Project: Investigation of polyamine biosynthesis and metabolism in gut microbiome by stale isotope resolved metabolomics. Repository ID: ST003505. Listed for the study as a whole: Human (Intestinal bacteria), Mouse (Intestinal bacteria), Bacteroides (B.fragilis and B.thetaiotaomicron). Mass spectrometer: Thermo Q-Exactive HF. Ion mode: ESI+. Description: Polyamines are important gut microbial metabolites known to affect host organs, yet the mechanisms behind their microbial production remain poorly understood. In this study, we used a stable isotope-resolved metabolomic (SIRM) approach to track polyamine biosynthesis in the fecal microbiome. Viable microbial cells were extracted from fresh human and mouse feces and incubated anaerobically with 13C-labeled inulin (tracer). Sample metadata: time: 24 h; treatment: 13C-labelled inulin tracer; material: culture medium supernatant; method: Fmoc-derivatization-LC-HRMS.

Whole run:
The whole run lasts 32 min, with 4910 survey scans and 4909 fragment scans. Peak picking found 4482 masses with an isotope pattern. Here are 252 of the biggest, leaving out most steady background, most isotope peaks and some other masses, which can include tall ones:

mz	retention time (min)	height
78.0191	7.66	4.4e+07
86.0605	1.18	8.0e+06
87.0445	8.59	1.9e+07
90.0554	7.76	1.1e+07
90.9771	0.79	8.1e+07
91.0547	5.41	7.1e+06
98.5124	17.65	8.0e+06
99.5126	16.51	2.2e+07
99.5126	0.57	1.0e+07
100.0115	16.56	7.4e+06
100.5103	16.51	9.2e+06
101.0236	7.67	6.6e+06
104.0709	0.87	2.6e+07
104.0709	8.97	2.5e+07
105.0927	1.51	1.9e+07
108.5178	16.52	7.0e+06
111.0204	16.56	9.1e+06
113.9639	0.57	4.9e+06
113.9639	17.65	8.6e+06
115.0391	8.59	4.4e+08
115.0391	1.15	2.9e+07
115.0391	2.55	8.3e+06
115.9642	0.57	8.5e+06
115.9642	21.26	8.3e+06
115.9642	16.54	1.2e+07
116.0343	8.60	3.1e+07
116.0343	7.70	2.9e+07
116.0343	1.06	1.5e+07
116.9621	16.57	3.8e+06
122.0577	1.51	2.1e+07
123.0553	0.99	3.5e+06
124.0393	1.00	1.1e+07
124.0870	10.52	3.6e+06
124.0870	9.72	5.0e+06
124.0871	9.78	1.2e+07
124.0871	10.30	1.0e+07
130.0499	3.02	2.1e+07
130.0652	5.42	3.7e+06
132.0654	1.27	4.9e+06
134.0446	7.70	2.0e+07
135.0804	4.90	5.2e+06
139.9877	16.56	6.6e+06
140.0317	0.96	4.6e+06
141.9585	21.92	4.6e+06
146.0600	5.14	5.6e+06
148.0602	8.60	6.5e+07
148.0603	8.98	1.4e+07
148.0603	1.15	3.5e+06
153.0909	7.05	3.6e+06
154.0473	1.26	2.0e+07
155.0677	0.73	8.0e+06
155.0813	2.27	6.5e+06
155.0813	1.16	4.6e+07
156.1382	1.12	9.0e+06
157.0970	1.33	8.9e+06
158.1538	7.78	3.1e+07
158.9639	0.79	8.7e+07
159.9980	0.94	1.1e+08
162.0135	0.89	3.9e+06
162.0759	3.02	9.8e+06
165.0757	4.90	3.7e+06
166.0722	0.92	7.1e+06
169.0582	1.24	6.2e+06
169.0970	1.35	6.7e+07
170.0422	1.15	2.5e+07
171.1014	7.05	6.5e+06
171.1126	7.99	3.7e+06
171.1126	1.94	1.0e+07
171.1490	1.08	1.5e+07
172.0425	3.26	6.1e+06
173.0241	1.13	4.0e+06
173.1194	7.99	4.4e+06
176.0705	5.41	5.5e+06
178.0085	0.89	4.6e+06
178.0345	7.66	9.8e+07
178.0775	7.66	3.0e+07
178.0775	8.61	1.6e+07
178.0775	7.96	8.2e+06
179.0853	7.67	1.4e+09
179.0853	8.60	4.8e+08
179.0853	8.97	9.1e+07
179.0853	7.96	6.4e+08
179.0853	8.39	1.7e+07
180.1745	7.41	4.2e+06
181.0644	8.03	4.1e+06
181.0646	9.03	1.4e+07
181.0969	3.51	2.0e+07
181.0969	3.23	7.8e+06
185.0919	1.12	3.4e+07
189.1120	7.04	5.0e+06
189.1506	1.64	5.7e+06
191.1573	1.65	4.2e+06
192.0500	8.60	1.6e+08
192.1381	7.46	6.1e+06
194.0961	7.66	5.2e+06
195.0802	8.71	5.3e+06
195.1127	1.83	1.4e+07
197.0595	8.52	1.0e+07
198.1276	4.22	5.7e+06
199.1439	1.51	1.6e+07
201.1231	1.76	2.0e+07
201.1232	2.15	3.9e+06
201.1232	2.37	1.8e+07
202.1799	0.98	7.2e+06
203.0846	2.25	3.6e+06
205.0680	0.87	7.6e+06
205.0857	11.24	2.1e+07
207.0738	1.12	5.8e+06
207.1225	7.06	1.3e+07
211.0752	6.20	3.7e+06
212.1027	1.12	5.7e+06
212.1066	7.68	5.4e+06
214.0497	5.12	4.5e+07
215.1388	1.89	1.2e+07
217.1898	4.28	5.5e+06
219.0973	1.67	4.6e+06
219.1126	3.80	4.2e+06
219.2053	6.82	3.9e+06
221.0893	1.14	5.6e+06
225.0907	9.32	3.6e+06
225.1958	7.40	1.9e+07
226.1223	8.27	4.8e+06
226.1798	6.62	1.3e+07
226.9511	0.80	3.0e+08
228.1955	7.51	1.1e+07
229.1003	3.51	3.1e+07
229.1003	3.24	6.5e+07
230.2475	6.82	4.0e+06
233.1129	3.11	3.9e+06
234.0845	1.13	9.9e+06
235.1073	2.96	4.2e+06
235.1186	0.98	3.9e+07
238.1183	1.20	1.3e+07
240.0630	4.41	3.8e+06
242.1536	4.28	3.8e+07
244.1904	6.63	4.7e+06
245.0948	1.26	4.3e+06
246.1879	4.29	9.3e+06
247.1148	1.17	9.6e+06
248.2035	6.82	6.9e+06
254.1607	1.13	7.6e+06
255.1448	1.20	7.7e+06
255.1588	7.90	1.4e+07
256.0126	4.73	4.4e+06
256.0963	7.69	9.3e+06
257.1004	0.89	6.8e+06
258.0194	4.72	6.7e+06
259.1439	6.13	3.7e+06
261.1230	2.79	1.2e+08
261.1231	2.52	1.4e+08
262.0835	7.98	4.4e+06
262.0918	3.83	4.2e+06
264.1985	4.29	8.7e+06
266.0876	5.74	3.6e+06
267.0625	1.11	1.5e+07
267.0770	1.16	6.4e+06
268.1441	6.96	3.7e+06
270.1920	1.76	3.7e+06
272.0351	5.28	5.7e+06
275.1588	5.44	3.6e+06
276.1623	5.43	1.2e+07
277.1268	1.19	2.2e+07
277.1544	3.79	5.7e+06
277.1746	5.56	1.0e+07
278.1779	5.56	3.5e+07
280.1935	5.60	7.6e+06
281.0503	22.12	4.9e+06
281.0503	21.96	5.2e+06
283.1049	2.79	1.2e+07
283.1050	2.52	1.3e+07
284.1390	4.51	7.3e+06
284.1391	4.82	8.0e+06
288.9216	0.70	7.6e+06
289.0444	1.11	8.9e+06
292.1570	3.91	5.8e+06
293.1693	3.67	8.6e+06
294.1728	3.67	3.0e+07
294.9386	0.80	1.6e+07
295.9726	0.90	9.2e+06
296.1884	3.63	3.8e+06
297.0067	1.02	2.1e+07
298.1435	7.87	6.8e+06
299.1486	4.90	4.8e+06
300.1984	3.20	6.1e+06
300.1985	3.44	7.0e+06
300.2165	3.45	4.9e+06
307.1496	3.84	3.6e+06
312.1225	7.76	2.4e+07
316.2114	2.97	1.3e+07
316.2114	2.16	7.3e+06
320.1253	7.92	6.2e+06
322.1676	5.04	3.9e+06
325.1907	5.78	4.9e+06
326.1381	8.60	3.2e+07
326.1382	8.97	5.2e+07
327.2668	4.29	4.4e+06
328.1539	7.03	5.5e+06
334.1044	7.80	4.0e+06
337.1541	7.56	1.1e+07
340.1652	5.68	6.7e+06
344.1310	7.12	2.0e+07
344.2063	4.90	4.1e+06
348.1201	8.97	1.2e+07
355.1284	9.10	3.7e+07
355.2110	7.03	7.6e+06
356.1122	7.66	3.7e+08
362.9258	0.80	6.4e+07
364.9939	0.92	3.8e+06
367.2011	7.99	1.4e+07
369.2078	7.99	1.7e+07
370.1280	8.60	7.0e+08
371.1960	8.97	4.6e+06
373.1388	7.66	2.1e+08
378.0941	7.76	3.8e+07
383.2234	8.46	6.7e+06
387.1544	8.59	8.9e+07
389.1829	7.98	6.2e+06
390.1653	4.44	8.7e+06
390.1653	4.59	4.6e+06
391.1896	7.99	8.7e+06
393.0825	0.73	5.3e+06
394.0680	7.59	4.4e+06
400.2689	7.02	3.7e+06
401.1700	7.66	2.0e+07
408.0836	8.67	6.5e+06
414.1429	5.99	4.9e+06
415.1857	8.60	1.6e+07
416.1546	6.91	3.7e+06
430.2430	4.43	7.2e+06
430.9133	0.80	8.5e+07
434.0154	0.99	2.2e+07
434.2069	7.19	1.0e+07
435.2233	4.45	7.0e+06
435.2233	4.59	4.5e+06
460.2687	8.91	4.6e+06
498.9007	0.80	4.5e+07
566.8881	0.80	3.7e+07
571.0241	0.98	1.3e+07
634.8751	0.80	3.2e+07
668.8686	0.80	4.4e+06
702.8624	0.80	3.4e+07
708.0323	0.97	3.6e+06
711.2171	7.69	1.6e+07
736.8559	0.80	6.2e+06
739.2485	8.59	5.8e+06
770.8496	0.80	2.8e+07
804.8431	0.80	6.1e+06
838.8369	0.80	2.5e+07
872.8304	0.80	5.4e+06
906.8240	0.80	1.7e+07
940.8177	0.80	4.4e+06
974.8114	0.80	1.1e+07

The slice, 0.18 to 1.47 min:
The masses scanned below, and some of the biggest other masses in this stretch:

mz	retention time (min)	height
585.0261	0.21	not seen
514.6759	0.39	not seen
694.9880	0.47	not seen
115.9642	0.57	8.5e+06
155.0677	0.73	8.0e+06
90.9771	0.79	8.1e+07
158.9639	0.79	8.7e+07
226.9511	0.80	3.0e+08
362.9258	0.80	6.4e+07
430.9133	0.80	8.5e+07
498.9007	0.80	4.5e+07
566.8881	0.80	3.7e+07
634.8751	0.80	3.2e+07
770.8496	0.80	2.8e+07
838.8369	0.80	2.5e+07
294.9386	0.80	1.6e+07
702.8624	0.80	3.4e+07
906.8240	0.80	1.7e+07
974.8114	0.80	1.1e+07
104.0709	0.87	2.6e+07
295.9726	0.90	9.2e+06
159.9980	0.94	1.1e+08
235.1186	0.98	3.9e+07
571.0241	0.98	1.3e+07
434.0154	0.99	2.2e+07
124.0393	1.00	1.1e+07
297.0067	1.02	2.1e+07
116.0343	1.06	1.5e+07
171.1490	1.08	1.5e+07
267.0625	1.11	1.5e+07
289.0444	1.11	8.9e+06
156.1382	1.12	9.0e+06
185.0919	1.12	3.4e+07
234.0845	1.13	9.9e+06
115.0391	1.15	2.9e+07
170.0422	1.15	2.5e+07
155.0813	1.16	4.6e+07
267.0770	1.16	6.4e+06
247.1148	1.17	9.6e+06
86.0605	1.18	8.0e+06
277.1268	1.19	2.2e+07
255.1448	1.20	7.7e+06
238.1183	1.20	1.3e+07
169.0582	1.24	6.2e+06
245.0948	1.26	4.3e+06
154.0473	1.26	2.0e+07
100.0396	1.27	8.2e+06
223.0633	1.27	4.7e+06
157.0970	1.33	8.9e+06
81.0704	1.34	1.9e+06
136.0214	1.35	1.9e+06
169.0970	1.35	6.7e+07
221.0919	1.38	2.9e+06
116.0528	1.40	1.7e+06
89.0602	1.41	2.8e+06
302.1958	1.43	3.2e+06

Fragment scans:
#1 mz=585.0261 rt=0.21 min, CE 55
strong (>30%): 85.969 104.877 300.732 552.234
Likely inorganic or metal-containing ion.

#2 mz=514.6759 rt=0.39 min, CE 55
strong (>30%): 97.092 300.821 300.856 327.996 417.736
Likely inorganic or metal-containing ion.

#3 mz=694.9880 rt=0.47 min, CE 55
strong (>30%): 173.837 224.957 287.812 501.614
Likely inorganic or metal-containing ion.

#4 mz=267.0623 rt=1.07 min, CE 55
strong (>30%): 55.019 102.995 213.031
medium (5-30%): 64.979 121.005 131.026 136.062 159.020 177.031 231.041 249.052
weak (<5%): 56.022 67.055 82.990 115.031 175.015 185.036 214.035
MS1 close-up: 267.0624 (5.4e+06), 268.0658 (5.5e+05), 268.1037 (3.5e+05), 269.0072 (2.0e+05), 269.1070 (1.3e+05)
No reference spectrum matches. Formula: undetermined. Precursor loses H2O to 249.052, 3 H2O to 213.031.

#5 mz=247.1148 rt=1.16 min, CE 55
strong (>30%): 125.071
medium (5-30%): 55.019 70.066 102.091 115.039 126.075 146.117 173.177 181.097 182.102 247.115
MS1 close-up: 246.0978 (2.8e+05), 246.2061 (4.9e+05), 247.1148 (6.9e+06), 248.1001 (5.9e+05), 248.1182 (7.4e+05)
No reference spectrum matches. Formula: undetermined. Fragments with one fitting formula: 125.071 C6H9N2O+, 102.091 C5H12NO+.

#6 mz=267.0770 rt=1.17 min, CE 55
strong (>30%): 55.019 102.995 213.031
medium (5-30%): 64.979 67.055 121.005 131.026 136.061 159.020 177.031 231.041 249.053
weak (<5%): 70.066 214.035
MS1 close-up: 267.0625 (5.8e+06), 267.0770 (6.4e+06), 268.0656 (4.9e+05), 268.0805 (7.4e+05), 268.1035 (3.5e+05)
[M+Na]+ of C10H16N2O3S; a weak lead is Cyclo(L-Pro-OMet), C[S+]([O-])CCC1NC(=O)C2CCCN2C1=O or something close to it. Likely class: Carboxylic acids and derivatives. This ion alone may not settle the call.
Annotated peaks:
213.031 = C6H10N2NaO3S+
177.031 = C3H10N2NaO3S+
159.020 = C3H8N2NaO2S+
131.026 = C2H8N2NaOS+
67.055 = C5H7+
55.019 = C3H3O+

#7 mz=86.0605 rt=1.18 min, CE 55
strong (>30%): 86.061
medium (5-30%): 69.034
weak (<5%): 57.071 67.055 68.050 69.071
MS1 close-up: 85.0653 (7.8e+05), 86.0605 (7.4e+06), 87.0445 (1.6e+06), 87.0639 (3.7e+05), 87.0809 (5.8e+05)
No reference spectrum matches. Formula: undetermined. Precursor loses NH3 to 69.034, H2O to 68.050.

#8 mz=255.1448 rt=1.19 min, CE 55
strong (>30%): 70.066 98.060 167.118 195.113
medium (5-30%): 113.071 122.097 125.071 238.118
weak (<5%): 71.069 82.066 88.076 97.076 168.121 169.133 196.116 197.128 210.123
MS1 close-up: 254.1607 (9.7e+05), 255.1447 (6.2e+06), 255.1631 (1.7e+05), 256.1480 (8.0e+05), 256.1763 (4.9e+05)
Ion C11H19N4O3+, likely [M+H]+ of C11H18N4O3; structure open.
Chance of each structure for C11H18N4O3 [M+H]+:
NC(=O)NCCCC1NC(=O)C2CCCN2C1=O (in silico): 0.20
something else: 0.80
Annotated peaks:
238.118 = C11H16N3O3+
195.113 = C10H15N2O2+
167.118 = C9H15N2O+
125.071 = C6H9N2O+
122.097 = C8H12N+
113.071 = C5H9N2O+
98.060 = C5H8NO+
70.066 = C4H8N+

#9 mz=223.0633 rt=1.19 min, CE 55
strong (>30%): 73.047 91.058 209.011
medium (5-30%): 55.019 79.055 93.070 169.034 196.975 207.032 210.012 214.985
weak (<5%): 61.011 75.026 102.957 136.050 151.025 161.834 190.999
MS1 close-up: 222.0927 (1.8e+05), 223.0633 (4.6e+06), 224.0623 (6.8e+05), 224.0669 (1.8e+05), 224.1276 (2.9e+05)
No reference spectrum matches. Formula: undetermined. Fragments with one fitting formula: 93.070 C7H9+, 79.055 C6H7+.

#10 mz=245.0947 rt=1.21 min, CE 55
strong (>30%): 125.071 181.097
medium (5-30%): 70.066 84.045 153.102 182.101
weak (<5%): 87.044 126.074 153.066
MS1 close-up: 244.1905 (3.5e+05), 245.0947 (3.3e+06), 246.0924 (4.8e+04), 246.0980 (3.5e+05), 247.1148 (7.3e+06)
[M+H]+ of C10H16N2O3S; a weak lead is Cyclo(L-Pro-OMet), C[S+]([O-])CCC1NC(=O)C2CCCN2C1=O or something close to it. Likely class: Carboxylic acids and derivatives.
Annotated peaks:
181.097 = C9H13N2O2+
153.102 = C8H13N2O+
125.071 = C6H9N2O+
84.045 = C4H6NO+
70.066 = C4H8N+

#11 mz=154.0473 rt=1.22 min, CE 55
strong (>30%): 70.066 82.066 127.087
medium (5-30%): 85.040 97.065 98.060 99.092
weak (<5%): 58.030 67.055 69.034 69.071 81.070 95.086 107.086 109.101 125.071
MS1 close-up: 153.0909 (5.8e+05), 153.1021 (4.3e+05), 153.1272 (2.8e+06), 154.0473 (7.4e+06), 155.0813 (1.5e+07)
Ion formula probably C5H9NNaO3+.
Annotated peaks:
70.066 = C4H8N+

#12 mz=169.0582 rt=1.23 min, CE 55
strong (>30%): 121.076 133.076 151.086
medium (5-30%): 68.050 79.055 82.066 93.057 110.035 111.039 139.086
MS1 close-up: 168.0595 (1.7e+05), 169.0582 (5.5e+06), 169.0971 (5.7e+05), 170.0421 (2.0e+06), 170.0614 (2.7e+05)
Ion formula C5H10N2NaO3+; adduct and structure open. This ion alone may not settle the call. Some main peaks are unassigned, so the spectrum may be mixed.

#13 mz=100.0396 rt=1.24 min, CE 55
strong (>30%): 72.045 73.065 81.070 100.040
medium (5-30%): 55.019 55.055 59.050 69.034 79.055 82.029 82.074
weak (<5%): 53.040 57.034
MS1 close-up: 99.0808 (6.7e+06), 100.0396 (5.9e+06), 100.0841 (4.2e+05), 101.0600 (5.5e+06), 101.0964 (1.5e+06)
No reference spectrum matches. Formula: undetermined. Precursor loses CO to 72.045, CH3NO to 55.019. Fragments with one fitting formula: 82.029 C4H4NO+.

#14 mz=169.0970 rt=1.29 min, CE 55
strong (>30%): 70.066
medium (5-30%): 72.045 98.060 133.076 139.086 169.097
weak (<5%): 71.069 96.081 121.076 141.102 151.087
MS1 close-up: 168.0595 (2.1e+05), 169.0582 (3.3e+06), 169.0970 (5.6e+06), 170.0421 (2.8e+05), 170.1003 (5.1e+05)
Tentatively Cyclo(-Ala-Pro), CC1N=C(O)C2CCCN2C1=O (C8H12N2O2, [M+H]+).
Chance of each structure for C8H12N2O2 [M+H]+:
Cyclo(-Ala-Pro), CC1N=C(O)C2CCCN2C1=O: 0.70
something else: 0.30
Annotated peaks:
169.097 = precursor
151.087 = C8H11N2O+
139.086 = C7H11N2O+
133.076 = C8H9N2+
121.076 = C7H9N2+
98.060 = C5H8NO+
96.081 = C6H10N+
72.045 = C3H6NO+
70.066 = C4H8N+

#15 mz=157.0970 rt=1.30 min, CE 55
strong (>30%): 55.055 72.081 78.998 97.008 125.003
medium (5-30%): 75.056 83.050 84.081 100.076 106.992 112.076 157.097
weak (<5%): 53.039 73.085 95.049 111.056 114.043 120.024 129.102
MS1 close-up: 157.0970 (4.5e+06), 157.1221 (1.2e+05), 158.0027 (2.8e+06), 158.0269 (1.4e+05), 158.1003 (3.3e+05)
Ion C7H13N2O2+, likely [M+H]+ of C7H12N2O2; structure open. Some main peaks are unassigned, so the spectrum may be mixed.

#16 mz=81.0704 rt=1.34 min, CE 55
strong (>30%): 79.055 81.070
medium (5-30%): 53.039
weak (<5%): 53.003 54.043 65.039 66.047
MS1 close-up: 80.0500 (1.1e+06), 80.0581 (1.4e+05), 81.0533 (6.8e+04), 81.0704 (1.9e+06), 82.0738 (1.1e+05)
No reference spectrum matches. Formula: undetermined. Precursor loses C2H4 to 53.039. Fragments with one fitting formula: 79.055 C6H7+.

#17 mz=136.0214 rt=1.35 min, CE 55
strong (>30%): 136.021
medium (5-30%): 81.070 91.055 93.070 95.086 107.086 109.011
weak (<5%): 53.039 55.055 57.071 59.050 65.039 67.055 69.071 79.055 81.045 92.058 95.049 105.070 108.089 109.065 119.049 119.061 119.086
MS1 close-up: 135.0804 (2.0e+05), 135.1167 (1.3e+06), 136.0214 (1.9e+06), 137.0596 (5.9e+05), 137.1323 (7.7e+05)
Ion formula probably C7H6NS+.

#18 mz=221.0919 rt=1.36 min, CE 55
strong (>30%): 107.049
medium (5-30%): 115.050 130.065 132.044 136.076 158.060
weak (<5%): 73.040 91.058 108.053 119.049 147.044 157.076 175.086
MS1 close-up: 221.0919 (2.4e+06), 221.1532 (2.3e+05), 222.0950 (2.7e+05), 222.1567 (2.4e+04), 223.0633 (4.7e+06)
[M+H]+ of C11H12N2O3; a weak lead is O=C1CNC(=O)C(Cc2ccc(O)cc2)N1 or something close to it. Likely class: Carboxylic acids and derivatives.
Annotated peaks:
158.060 = C10H8NO+
136.076 = C8H10NO+
132.044 = C8H6NO+
130.065 = C9H8N+
119.049 = C8H7O+
115.050 = C4H7N2O2+
107.049 = C7H7O+

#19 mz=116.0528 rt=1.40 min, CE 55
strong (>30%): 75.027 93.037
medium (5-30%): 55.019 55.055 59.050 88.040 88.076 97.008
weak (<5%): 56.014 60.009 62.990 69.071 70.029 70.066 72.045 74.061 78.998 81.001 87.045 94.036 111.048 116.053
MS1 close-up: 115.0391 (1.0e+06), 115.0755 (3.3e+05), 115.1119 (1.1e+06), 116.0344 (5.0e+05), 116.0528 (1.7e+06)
Ion formula probably C5H10NS+. Some main peaks are unassigned, so the spectrum may be mixed.

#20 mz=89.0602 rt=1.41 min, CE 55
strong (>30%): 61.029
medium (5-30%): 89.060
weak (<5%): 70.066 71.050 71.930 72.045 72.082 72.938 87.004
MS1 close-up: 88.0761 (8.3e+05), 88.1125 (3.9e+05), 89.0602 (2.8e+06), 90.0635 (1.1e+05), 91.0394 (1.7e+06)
Ion C4H9O2+, likely [M+H]+ of C4H8O2; structure open.
Chance of each structure for C4H8O2 [M+H]+:
Ethyl acetate, CCOC(C)=O: 0.41
2-methoxy-3-methyloxirane, COC1OC1C: 0.05
2-methyloxetan-2-ol, CC1(O)CCO1: 0.04
something else: 0.50
Annotated peaks:
89.060 = precursor
61.029 = C2H5O2+

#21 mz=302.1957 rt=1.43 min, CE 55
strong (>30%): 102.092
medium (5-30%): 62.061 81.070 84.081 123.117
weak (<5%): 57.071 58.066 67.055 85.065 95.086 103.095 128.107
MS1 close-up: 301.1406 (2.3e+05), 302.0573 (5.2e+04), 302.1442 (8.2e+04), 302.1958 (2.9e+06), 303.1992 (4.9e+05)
Tentatively CC1(C)CC(OC(=O)CCC(=O)O)CC(C)(C)N1CCO (C15H27NO5, [M+H]+).
Chance of each structure for C15H27NO5 [M+H]+:
CC1(C)CC(OC(=O)CCC(=O)O)CC(C)(C)N1CCO: 0.64
CC1(C)CC(O)CC(C)(C)N1CCOC(=O)CCC(=O)O: 0.05
CCON1C(C)(C)CC(OC(=O)CCC(=O)O)CC1(C)C: 0.04
CC(O)N1C(C)(C)CC(OC(=O)CCC(=O)O)CC1(C)C: 0.03
something else: 0.24
Annotated peaks:
128.107 = C7H14NO+
123.117 = C9H15+
102.092 = C5H12NO+
84.081 = C5H10N+
81.070 = C6H9+
62.061 = C2H8NO+
58.066 = C3H8N+

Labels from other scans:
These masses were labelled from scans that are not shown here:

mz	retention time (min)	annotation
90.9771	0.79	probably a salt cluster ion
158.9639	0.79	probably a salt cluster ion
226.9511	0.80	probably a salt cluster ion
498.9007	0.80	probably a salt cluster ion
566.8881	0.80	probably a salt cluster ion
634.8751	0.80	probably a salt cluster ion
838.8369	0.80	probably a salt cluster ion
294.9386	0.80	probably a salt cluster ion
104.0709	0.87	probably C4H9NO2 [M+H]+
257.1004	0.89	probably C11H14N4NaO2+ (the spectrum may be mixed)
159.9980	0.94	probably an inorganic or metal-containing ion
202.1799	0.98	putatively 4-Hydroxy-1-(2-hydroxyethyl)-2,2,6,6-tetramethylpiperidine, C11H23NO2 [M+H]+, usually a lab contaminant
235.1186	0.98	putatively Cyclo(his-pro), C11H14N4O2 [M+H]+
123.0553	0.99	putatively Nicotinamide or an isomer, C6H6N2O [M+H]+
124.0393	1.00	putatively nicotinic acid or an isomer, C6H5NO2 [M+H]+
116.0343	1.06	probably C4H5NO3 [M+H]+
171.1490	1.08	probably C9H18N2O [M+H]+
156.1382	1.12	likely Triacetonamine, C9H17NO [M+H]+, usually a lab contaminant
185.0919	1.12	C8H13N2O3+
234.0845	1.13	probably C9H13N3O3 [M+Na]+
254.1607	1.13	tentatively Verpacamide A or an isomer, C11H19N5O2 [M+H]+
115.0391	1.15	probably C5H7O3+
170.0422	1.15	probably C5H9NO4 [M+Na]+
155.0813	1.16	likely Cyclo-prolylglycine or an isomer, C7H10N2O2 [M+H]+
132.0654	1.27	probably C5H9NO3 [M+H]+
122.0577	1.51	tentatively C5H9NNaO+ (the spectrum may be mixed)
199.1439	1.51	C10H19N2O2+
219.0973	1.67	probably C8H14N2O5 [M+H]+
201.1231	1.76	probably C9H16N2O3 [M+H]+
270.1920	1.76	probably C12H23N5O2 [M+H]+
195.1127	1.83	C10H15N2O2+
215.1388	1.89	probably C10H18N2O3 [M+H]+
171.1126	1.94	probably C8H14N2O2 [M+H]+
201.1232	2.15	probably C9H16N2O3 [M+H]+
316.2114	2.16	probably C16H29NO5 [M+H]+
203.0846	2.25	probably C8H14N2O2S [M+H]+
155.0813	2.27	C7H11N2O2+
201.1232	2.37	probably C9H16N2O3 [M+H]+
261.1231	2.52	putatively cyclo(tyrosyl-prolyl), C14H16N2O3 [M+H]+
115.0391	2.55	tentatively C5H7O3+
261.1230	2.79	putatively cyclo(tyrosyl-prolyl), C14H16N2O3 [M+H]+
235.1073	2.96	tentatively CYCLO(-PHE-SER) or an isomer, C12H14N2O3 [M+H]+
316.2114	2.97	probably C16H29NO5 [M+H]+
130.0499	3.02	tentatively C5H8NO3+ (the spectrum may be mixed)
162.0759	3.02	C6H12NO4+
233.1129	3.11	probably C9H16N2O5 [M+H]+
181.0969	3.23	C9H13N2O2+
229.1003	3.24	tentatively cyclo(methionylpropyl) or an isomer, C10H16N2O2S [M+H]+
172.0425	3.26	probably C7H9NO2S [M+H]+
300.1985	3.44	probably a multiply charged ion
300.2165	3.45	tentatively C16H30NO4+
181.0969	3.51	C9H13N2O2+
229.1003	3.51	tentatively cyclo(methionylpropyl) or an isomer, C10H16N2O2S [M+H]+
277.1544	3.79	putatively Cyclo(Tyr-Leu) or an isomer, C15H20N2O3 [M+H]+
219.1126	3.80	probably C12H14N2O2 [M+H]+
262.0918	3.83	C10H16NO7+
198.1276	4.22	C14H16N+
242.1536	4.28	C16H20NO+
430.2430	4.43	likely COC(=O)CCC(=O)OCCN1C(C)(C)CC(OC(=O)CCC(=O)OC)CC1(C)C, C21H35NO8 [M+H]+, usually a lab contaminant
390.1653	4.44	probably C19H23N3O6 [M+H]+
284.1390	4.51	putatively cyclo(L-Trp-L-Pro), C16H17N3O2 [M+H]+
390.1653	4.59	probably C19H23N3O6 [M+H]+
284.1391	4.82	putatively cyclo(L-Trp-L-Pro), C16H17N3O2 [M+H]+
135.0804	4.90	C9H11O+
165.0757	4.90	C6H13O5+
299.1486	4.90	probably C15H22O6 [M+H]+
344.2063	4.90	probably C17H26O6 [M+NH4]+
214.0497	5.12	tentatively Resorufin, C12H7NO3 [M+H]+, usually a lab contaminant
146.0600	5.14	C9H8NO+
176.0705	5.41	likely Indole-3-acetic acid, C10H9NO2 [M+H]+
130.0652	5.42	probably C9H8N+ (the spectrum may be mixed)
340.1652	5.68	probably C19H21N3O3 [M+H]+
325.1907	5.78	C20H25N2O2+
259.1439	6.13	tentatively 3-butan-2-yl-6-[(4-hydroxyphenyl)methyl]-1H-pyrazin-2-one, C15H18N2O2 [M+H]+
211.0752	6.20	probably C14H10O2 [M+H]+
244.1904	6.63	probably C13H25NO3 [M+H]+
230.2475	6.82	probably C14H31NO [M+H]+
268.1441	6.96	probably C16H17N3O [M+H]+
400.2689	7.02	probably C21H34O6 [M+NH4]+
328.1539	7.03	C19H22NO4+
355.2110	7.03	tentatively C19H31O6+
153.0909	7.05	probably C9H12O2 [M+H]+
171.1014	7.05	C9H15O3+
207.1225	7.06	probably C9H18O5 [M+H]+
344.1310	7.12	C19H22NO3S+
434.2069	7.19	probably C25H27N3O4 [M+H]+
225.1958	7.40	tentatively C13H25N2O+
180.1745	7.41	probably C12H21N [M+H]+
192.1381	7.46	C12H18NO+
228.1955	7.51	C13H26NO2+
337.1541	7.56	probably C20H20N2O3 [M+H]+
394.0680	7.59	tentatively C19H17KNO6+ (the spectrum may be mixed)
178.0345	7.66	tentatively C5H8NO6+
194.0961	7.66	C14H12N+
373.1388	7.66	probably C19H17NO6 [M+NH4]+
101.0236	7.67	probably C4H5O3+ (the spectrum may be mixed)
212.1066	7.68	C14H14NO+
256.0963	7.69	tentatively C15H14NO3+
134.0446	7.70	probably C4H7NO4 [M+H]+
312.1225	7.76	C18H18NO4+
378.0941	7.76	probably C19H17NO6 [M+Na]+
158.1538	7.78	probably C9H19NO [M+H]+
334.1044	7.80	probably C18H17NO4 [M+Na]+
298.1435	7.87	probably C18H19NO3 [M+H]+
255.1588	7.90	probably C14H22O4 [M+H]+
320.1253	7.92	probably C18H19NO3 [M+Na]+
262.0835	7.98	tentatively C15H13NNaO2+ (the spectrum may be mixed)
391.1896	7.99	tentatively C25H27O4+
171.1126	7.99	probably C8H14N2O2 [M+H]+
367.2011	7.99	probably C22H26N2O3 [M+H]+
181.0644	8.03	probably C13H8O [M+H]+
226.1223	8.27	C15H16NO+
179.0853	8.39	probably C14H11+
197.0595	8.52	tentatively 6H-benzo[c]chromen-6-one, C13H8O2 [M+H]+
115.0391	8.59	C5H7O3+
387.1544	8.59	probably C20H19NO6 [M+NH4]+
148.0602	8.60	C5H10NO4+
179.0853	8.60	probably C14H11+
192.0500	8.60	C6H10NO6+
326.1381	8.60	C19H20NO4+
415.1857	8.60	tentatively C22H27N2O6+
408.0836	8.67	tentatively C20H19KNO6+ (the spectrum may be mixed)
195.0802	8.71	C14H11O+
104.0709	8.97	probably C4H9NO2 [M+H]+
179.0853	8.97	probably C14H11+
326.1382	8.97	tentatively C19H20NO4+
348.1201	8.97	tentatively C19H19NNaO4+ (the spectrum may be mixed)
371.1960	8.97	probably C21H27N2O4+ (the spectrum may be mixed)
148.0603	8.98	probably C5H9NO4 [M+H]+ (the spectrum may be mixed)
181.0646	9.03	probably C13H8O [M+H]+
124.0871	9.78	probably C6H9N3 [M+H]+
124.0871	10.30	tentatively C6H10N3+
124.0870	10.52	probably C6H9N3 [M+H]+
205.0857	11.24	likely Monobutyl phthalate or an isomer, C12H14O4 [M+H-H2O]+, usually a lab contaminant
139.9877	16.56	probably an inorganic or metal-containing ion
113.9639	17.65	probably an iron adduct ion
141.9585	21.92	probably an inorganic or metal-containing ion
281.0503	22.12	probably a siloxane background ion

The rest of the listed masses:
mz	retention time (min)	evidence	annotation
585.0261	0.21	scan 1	probably an inorganic or metal-containing ion (not in the survey scan, so doubtful)
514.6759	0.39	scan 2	probably an inorganic or metal-containing ion (not in the survey scan, so doubtful)
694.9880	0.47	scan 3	probably an inorganic or metal-containing ion (not in the survey scan, so doubtful)
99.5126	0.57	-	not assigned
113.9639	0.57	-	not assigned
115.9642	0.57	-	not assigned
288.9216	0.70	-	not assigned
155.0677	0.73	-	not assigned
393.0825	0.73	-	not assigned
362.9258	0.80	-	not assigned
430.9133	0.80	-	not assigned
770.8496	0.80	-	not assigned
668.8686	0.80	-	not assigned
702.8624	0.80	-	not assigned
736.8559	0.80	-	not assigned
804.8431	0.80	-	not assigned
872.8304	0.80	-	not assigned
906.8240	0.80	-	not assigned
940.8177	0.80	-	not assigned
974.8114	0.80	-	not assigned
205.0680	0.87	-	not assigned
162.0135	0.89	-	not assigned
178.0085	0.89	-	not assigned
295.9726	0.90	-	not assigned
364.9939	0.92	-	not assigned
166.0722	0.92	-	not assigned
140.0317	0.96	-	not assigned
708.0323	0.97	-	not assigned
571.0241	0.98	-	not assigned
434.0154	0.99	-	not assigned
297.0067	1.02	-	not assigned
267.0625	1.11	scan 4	not assigned
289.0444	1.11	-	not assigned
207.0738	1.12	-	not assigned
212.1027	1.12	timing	probably [M+H]+ of the molecule that gives 234.0845 (C9H13N3O3)
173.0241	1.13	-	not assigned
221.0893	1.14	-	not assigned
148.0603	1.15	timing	probably [M+H]+ of the molecule that gives 170.0422 (C5H9NO4)
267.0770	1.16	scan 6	tentatively Cyclo(L-Pro-OMet) or an isomer, C10H16N2O3S [M+Na]+
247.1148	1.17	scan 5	not assigned
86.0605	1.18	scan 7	not assigned
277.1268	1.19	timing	probably [M+Na]+ of the molecule that gives 255.1448 (C11H18N4O3)
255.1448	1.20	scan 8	probably C11H18N4O3 [M+H]+
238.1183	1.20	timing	probably [M+H-NH3]+ of the molecule that gives 255.1448 (C11H18N4O3)
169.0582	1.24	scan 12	probably C5H10N2NaO3+ (the spectrum may be mixed)
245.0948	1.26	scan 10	tentatively Cyclo(L-Pro-OMet) or an isomer, C10H16N2O3S [M+H]+
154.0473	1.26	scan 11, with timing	probably [M+Na]+ of the molecule that gives 132.0654 (C5H9NO3)
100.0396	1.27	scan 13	not assigned
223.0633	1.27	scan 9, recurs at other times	not assigned (perhaps background, or a peak's tail)
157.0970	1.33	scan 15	probably C7H12N2O2 [M+H]+ (the spectrum may be mixed)
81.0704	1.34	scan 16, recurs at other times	not assigned (perhaps background, or a peak's tail)
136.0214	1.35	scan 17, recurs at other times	tentatively C7H6NS+ (perhaps background, or a peak's tail)
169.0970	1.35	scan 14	tentatively Cyclo(-Ala-Pro), C8H12N2O2 [M+H]+
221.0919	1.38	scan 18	tentatively O=C1CNC(=O)C(Cc2ccc(O)cc2)N1 or an isomer, C11H12N2O3 [M+H]+
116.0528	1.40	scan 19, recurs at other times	tentatively C5H10NS+ (the spectrum may be mixed) (perhaps background, or a peak's tail)
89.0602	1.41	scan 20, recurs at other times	probably C4H8O2 [M+H]+ (perhaps background, or a peak's tail)
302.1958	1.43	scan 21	tentatively CC1(C)CC(OC(=O)CCC(=O)O)CC(C)(C)N1CCO, C15H27NO5 [M+H]+, usually a lab contaminant
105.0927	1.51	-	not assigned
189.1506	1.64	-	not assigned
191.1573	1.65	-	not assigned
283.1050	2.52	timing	probably [M+Na]+ of the molecule that gives 261.1231 (putatively cyclo(tyrosyl-prolyl))
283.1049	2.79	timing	probably [M+Na]+ of the molecule that gives 261.1230 (putatively cyclo(tyrosyl-prolyl))
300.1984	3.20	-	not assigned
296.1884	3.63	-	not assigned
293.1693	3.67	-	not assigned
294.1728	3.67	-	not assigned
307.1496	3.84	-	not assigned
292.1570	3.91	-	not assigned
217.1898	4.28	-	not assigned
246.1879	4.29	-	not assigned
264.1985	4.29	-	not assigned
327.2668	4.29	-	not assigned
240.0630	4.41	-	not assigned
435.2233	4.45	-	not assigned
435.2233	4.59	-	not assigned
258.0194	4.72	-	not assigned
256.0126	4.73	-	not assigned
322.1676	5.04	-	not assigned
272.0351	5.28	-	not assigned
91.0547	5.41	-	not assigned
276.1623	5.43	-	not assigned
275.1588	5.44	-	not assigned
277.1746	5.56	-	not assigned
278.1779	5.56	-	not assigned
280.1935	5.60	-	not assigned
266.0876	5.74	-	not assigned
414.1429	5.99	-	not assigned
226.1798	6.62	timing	probably [M+H-H2O]+ of the molecule that gives 244.1904 (C13H25NO3)
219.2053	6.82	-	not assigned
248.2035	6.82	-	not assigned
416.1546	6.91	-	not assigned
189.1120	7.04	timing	probably [M+H-H2O]+ of the molecule that gives 207.1225 (C9H18O5)
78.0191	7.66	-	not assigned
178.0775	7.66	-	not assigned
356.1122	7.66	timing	probably [M+H]+ of the molecule that gives 373.1388 (C19H17NO6)
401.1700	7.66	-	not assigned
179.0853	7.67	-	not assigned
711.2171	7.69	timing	probably [2M+H]+ of the molecule that gives 373.1388 (C19H17NO6)
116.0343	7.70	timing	probably [M+H-H2O]+ of the molecule that gives 134.0446 (C4H7NO4)
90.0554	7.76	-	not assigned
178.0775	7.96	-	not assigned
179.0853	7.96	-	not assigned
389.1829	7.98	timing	probably [M+Na]+ of the molecule that gives 367.2011 (C22H26N2O3)
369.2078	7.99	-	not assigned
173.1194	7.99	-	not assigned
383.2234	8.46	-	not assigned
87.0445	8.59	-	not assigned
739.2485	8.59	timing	probably [2M+H]+ of the molecule that gives 387.1544 (C20H19NO6)
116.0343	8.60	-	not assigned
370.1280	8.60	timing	probably [M+H]+ of the molecule that gives 387.1544 (C20H19NO6)
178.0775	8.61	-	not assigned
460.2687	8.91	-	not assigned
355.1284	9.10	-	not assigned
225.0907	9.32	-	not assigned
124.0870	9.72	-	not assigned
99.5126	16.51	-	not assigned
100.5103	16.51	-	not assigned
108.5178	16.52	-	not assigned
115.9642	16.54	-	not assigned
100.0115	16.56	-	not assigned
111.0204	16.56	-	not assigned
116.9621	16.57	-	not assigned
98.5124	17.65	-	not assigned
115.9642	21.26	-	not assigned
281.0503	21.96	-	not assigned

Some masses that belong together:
- At 1.13 min, 2 masses probably come from one molecule, C9H13N3O3: 234.0845 [M+Na]+ and 212.1027 [M+H]+.
- At 1.15 min, 2 masses probably come from one molecule, C5H9NO4: 170.0422 [M+Na]+ and 148.0603 [M+H]+.
- At 1.20 min, 3 masses probably come from one molecule, C11H18N4O3: 255.1448 [M+H]+, 277.1268 [M+Na]+ and 238.1183 [M+H-NH3]+.
- At 1.27 min, 2 masses probably come from one molecule, C5H9NO3: 132.0654 [M+H]+ and 154.0473 [M+Na]+.
- At 2.52 min, 2 masses probably come from one molecule, putatively cyclo(tyrosyl-prolyl) (C14H16N2O3): 261.1231 [M+H]+ and 283.1050 [M+Na]+.
- At 2.79 min, 2 masses probably come from one molecule, putatively cyclo(tyrosyl-prolyl) (C14H16N2O3): 261.1230 [M+H]+ and 283.1049 [M+Na]+.
- At 6.63 min, 2 masses probably come from one molecule, C13H25NO3: 244.1904 [M+H]+ and 226.1798 [M+H-H2O]+.
- At 7.06 min, 2 masses probably come from one molecule, C9H18O5: 207.1225 [M+H]+ and 189.1120 [M+H-H2O]+.
- At 7.66 min, 3 masses probably come from one molecule, C19H17NO6: 373.1388 [M+NH4]+, 356.1122 [M+H]+ and 711.2171 [2M+H]+.
- At 7.70 min, 2 masses probably come from one molecule, C4H7NO4: 134.0446 [M+H]+ and 116.0343 [M+H-H2O]+.
- At 7.99 min, 2 masses probably come from one molecule, C22H26N2O3: 367.2011 [M+H]+ and 389.1829 [M+Na]+.
- At 8.59 min, 3 masses probably come from one molecule, C20H19NO6: 387.1544 [M+NH4]+, 370.1280 [M+H]+ and 739.2485 [2M+H]+.